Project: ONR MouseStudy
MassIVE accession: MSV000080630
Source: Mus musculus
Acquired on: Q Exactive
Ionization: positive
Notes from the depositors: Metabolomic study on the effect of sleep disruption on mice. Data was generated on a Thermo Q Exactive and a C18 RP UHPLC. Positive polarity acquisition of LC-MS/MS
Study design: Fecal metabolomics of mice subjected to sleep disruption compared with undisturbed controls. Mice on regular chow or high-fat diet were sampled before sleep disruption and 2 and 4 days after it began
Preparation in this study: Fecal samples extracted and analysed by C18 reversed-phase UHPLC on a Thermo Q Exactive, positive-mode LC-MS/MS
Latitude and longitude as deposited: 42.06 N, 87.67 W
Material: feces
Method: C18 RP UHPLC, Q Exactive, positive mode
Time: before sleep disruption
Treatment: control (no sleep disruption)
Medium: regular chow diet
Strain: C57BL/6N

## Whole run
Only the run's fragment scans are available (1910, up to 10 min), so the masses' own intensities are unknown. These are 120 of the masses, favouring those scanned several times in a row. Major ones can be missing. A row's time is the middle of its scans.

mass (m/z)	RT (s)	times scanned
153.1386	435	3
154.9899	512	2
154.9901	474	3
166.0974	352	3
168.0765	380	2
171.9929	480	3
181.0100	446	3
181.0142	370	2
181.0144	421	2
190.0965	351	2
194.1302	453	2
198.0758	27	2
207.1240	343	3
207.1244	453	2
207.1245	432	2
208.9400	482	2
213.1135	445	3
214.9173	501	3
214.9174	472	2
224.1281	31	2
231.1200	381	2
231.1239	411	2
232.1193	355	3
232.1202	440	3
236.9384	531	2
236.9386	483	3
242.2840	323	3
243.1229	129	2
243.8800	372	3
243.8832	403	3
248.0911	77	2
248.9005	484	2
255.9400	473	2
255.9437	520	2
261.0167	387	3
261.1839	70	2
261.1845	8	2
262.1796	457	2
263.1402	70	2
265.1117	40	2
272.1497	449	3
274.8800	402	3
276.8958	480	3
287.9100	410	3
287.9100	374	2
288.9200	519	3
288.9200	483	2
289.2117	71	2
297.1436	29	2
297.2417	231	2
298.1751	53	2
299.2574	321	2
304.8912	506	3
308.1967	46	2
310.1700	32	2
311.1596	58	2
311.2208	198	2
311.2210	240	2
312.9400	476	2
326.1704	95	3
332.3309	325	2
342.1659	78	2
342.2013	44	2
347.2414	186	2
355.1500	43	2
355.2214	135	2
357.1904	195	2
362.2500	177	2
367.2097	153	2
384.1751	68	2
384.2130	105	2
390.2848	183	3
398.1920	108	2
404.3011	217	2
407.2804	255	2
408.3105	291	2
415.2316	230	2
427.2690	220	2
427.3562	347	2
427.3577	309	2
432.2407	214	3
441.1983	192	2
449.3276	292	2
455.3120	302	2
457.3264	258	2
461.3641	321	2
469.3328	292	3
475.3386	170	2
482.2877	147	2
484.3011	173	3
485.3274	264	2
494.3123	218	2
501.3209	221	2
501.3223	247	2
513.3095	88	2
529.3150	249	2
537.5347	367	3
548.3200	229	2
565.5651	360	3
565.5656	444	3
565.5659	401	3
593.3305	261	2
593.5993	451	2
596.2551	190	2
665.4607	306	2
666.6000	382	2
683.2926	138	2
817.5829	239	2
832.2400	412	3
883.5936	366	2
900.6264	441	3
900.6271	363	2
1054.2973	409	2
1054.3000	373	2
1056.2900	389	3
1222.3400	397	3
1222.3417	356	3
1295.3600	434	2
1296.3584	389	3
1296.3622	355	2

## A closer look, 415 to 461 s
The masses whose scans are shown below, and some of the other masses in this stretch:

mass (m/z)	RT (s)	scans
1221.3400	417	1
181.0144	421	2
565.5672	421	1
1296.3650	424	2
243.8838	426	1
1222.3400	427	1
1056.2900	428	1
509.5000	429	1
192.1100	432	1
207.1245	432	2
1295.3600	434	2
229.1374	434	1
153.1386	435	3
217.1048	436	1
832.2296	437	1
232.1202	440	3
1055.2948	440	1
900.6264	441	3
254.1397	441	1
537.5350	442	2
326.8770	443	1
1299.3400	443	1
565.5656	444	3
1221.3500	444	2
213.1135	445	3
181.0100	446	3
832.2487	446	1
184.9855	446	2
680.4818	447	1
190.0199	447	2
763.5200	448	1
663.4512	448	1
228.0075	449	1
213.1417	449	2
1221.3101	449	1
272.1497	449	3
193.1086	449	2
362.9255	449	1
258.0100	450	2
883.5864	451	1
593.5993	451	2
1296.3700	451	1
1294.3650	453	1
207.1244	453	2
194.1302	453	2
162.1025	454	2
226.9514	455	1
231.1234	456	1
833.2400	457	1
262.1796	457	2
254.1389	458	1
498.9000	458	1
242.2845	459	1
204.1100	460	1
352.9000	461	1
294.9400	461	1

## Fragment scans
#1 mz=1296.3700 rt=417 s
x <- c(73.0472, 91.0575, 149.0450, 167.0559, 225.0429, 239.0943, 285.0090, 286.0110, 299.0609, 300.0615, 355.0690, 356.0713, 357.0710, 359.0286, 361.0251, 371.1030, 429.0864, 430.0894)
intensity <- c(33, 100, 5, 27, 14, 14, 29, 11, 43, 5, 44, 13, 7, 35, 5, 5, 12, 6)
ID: Reads as siloxane background ion. (p = 0.95)

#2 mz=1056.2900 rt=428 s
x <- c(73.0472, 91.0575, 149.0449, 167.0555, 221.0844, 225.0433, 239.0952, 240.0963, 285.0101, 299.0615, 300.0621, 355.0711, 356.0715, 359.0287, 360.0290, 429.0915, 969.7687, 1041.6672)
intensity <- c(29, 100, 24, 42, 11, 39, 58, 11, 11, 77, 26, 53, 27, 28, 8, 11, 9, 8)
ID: Reads as siloxane background ion. (p = 0.95)

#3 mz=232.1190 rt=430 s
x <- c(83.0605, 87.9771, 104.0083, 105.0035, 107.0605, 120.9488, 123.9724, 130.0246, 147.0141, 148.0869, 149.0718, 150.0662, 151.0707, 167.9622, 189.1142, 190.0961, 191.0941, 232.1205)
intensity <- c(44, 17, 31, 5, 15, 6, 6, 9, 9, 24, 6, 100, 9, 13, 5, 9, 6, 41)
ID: Ion C11H14N5O+, likely [M+H]+ of C11H13N5O; structure open. This scan alone may not settle the call. (p = 0.78).
Annotated peaks: 232.1205 C11H14N5O+ precursor | 191.0941 C9H11N4O+ loss of C2H3N | 190.0961 C10H12N3O+ loss of CH2N2 | 189.1142 C10H13N4+ loss of HNCO | 150.0662 C7H8N3O+ loss of C4H6N2 | 149.0718 C8H9N2O+ loss of C3H5N3 | 148.0869 C8H10N3+ loss of C3H4N2O | 107.0605 C6H7N2+ | 83.0605 C4H7N2+

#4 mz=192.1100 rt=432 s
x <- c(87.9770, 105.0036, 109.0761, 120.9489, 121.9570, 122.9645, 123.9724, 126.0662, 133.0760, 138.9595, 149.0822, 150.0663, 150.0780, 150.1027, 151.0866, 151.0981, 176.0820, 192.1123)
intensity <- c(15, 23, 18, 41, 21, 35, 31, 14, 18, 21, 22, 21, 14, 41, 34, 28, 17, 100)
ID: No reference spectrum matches. No formula scored well. By mass alone: 109.0761 C6H9N2+.

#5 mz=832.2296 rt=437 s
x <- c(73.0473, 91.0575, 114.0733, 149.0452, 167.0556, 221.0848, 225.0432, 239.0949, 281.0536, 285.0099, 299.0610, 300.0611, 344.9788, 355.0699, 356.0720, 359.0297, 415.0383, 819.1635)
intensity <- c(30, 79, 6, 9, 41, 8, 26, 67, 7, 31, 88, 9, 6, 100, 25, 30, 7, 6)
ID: Reads as siloxane background ion. (p = 0.95)

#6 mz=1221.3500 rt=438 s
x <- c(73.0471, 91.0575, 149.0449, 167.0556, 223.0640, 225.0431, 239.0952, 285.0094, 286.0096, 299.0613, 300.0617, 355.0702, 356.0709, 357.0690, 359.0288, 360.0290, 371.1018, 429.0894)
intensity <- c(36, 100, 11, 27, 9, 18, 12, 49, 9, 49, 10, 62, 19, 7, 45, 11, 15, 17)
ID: Reads as siloxane background ion. (p = 0.95)

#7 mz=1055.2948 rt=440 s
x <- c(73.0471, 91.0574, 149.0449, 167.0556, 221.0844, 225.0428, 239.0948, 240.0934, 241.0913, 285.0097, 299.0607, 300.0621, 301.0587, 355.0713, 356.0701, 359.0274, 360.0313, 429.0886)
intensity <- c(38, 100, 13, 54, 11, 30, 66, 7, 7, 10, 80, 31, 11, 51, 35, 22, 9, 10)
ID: Reads as siloxane background ion. (p = 0.95)

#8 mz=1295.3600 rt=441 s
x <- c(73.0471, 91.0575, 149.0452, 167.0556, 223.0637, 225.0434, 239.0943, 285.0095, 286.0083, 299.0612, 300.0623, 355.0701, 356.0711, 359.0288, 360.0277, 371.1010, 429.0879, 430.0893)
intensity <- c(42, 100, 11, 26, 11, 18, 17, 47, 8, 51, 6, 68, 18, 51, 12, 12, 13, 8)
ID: Reads as siloxane background ion. (p = 0.95)

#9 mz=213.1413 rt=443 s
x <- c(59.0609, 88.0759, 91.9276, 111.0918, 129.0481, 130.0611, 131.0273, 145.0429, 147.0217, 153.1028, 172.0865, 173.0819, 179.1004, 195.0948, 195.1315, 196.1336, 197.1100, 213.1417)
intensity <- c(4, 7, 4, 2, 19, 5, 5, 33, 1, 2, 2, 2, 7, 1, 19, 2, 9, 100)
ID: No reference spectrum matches. No formula scored well. Mass differences fit H2O to 195.1315. By mass alone: 59.0609 C2H7N2+.

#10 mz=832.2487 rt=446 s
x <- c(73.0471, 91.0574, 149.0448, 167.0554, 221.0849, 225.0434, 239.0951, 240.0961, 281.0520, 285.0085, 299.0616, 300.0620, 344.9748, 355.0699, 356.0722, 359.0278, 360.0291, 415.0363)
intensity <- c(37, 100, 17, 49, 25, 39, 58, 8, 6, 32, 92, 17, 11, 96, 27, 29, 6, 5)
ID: Reads as siloxane background ion. (p = 0.95)

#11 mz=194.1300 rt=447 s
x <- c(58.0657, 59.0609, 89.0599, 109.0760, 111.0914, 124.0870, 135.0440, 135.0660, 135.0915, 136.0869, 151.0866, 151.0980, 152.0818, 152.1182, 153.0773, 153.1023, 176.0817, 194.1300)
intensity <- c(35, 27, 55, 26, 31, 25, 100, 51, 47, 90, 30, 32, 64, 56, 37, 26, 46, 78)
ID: Ion formula probably C10H16N3O+. This scan alone may not settle the call. (p = 0.65).
Annotated peaks: 194.1300 C10H16N3O+ precursor | 153.1023 C8H13N2O+ loss of C2H3N | 152.1182 C8H14N3+ loss of C2H2O | 152.0818 C7H10N3O+ loss of C3H6 | 151.0866 C8H11N2O+ loss of C2H5N | 136.0869 C7H10N3+ loss of C3H6O | 135.0915 C8H11N2+ loss of C2H5NO | 124.0870 C6H10N3+ loss of C4H6O | 111.0914 C6H11N2+ loss of C4H5NO | 109.0760 C6H9N2+ loss of C4H7NO | 59.0609 C2H7N2+ | 58.0657 C3H8N+

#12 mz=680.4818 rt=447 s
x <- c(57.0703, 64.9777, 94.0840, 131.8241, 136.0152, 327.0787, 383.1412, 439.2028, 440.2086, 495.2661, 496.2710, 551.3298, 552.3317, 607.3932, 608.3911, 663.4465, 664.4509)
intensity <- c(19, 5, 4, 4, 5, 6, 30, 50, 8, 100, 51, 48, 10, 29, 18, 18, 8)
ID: [M+NH4]+ of C42H63O4P, probably Tris(2,4-di-tert-butylphenyl)phosphate, CC(C)(C)c1ccc(OP(=O)(Oc2ccc(C(C)(C)C)cc2C(C)(C)C)Oc2ccc(C(C)(C)C)cc2C(C)(C)C)c(C(C)(C)C)c1. (p = 0.77). Class: Organic phosphoric acids and derivatives.
Annotated peaks: 608.3911 C37H55NO4P+ loss of C5H12 | 607.3932 C38H56O4P+ loss of C4H11N | 551.3298 C34H48O4P+ | 495.2661 C30H40O4P+ | 439.2028 C26H32O4P+ | 383.1412 C22H24O4P+ | 57.0703 C4H9+ (piece *C(C)(C)C)
Ranked candidates for C42H63O4P [M+NH4]+: Tris(2,4-di-tert-butylphenyl)phosphate, CC(C)(C)c1ccc(OP(=O)(Oc2ccc(C(C)(C)C)cc2C(C)(C)C)Oc2ccc(C(C)(C)C)cc2C(C)(C)C)c(C(C)(C)C)c1 (77%) | none of these (23%)

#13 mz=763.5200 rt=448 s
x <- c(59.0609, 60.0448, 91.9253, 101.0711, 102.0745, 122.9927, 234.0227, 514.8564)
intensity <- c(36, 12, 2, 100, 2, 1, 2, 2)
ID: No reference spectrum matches. No formula scored well. By mass alone: 101.0711 C4H9N2O+, 60.0448 C2H6NO+, 59.0609 C2H7N2+.

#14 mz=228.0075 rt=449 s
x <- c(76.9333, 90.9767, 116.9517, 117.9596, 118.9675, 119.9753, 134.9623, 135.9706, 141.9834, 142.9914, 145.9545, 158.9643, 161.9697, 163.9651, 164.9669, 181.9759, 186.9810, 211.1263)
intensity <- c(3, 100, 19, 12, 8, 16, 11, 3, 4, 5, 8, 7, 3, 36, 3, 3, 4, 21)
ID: Reads as inorganic or metal-containing ion. (p = 0.80)

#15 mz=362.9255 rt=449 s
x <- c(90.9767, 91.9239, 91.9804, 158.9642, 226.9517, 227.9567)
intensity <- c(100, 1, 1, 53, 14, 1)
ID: Reads as salt cluster ion. (p = 0.94)

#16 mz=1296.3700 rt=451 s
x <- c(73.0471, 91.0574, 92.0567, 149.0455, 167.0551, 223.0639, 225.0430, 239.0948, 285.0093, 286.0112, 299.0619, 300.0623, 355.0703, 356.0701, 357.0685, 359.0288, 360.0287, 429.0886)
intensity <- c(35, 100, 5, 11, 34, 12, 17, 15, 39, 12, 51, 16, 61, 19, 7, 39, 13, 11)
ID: Reads as siloxane background ion. (p = 0.95)

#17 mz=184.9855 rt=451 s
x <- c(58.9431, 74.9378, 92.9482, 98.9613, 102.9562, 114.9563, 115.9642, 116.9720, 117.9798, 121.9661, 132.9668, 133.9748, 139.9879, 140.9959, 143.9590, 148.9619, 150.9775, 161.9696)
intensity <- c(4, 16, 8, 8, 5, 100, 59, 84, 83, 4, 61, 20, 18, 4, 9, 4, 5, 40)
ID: Reads as inorganic or metal-containing ion. (p = 0.80)

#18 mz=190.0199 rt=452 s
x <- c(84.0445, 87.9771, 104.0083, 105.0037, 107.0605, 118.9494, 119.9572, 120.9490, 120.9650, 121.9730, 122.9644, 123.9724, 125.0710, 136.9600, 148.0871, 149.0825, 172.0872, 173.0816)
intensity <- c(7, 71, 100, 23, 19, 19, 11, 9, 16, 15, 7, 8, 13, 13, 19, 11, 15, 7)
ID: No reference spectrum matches. No formula scored well.

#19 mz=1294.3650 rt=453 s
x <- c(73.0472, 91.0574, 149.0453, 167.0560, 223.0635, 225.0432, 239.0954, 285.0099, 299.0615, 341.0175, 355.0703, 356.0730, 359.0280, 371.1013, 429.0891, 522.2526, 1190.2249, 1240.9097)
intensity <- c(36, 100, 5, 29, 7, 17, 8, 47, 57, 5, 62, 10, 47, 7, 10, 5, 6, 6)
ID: Reads as siloxane background ion. (p = 0.95)

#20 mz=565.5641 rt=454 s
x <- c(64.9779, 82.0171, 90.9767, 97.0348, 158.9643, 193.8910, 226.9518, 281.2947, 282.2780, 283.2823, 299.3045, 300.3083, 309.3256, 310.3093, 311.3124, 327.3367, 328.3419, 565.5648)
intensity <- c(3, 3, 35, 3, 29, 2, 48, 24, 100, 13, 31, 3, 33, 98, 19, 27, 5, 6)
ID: Likely N-[2-(hexadecanoylamino)ethyl]octadecanamide, CCCCCCCCCCCCCCCCCC(=O)NCCNC(=O)CCCCCCCCCCCCCCC or a close isomer (C36H72N2O2, [M+H]+). (p = 0.71).
Annotated peaks: 565.5648 C36H73N2O2+ precursor | 327.3367 C20H43N2O+ | 310.3093 C20H40NO+ | 309.3256 C20H41N2+ | 299.3045 C18H39N2O+ | 282.2780 C18H36NO+ | 281.2947 C18H37N2+

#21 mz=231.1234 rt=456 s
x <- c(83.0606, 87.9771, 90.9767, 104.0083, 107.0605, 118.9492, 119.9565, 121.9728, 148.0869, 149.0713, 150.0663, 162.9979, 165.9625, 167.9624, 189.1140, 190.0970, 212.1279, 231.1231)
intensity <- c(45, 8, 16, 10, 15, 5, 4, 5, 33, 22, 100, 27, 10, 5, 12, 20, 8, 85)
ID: Composition C12H15N4O+; not identified further. This scan alone may not settle the call. (p = 0.95).
Annotated peaks: 231.1231 C12H15N4O+ precursor | 190.0970 C10H12N3O+ loss of C2H3N | 189.1140 C10H13N4+ loss of C2H2O | 150.0663 C7H8N3O+ loss of C5H7N | 149.0713 C8H9N2O+ loss of C4H6N2 | 148.0869 C8H10N3+ loss of C4H5NO | 107.0605 C6H7N2+ | 83.0606 C4H7N2+

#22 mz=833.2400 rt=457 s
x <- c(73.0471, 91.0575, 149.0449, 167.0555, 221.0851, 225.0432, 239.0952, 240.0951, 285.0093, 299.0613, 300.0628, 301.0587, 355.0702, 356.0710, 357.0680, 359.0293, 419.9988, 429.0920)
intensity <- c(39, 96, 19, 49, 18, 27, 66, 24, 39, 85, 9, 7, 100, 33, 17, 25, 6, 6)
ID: Reads as siloxane background ion. (p = 0.95)

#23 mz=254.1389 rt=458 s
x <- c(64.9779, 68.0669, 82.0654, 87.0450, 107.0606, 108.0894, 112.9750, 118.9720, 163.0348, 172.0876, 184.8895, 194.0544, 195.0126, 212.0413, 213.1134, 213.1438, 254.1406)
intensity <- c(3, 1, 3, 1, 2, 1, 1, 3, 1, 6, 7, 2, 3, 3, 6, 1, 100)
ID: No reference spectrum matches. No formula scored well. By mass alone: 87.0450 C4H7O2+, 82.0654 C5H8N+.

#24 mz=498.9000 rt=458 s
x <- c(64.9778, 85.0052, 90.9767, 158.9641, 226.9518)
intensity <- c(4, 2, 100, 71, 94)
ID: Reads as salt cluster ion. (p = 0.96)

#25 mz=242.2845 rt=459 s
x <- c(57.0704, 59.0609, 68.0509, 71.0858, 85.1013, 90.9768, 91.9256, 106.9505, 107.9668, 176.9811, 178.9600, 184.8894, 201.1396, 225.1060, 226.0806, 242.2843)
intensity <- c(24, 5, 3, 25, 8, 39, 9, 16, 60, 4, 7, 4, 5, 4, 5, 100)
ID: Composition C16H36N+; not identified further.

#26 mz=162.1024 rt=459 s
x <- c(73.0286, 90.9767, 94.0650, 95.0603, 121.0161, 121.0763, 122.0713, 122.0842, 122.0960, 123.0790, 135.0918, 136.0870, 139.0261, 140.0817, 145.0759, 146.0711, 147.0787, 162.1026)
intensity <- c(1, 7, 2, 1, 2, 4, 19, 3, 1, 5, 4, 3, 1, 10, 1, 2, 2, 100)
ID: Ion C9H12N3+, likely [M+H]+ of C9H11N3; structure open. (p = 0.87).
Annotated peaks: 162.1026 C9H12N3+ precursor | 146.0711 C8H8N3+ loss of CH4 | 145.0759 C9H9N2+ loss of NH3 | 136.0870 C7H10N3+ loss of C2H2 | 135.0918 C8H11N2+ loss of HCN | 122.0960 C8H12N+ loss of CN2 | 122.0713 C6H8N3+ loss of C3H4 | 121.0763 C7H9N2+ loss of C2H3N | 95.0603 C5H7N2+ loss of C4H5N | 94.0650 C6H8N+ loss of C3H4N2

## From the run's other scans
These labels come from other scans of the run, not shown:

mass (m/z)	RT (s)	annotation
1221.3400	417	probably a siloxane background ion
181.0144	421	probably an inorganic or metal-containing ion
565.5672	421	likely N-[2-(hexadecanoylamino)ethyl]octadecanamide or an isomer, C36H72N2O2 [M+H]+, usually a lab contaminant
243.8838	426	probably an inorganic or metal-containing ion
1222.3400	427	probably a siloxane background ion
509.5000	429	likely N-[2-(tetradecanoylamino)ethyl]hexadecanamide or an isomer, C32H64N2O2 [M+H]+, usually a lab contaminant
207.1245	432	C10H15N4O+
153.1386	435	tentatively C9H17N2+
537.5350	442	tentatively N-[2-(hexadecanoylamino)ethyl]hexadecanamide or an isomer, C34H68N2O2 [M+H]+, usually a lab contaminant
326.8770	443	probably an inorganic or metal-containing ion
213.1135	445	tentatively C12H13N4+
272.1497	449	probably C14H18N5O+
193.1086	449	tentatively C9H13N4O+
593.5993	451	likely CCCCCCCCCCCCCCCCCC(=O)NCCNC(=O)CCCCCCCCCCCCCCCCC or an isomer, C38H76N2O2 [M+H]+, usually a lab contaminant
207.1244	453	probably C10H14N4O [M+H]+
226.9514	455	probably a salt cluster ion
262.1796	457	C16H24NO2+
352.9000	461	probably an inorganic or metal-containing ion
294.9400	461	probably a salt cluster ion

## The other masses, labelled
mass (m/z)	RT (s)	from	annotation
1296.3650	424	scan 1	probably a siloxane background ion
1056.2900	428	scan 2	probably a siloxane background ion
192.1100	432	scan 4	unassigned
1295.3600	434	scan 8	probably a siloxane background ion
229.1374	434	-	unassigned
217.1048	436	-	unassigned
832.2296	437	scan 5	probably a siloxane background ion
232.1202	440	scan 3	probably C11H13N5O [M+H]+
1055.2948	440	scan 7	probably a siloxane background ion
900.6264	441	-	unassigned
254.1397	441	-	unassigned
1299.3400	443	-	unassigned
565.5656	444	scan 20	likely N-[2-(hexadecanoylamino)ethyl]octadecanamide or an isomer, C36H72N2O2 [M+H]+, usually a lab contaminant
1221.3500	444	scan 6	probably a siloxane background ion
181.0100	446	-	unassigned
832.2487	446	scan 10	probably a siloxane background ion
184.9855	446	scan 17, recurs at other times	probably an inorganic or metal-containing ion (perhaps background, or a peak's tail)
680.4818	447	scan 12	likely Tris(2,4-di-tert-butylphenyl)phosphate, C42H63O4P [M+NH4]+, usually a lab contaminant
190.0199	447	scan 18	unassigned
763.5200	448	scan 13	unassigned
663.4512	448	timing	probably [M+H]+ of the molecule that gives 680.4818 (likely Tris(2,4-di-tert-butylphenyl)phosphate), usually a lab contaminant
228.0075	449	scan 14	probably an inorganic or metal-containing ion
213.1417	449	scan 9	unassigned
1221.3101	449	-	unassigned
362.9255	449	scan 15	probably a salt cluster ion
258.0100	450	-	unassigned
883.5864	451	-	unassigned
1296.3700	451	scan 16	probably a siloxane background ion
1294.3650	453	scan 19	probably a siloxane background ion
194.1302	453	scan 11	tentatively C10H16N3O+
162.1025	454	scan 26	probably C9H11N3 [M+H]+
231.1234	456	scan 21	probably C12H15N4O+
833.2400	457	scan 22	probably a siloxane background ion
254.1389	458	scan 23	unassigned
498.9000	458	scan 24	probably a salt cluster ion
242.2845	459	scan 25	probably C16H36N+
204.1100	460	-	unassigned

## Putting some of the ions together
- At 447 s, 2 masses probably come from one molecule, likely Tris(2,4-di-tert-butylphenyl)phosphate (C42H63O4P), usually a lab contaminant: 680.4818 [M+NH4]+ and 663.4512 [M+H]+.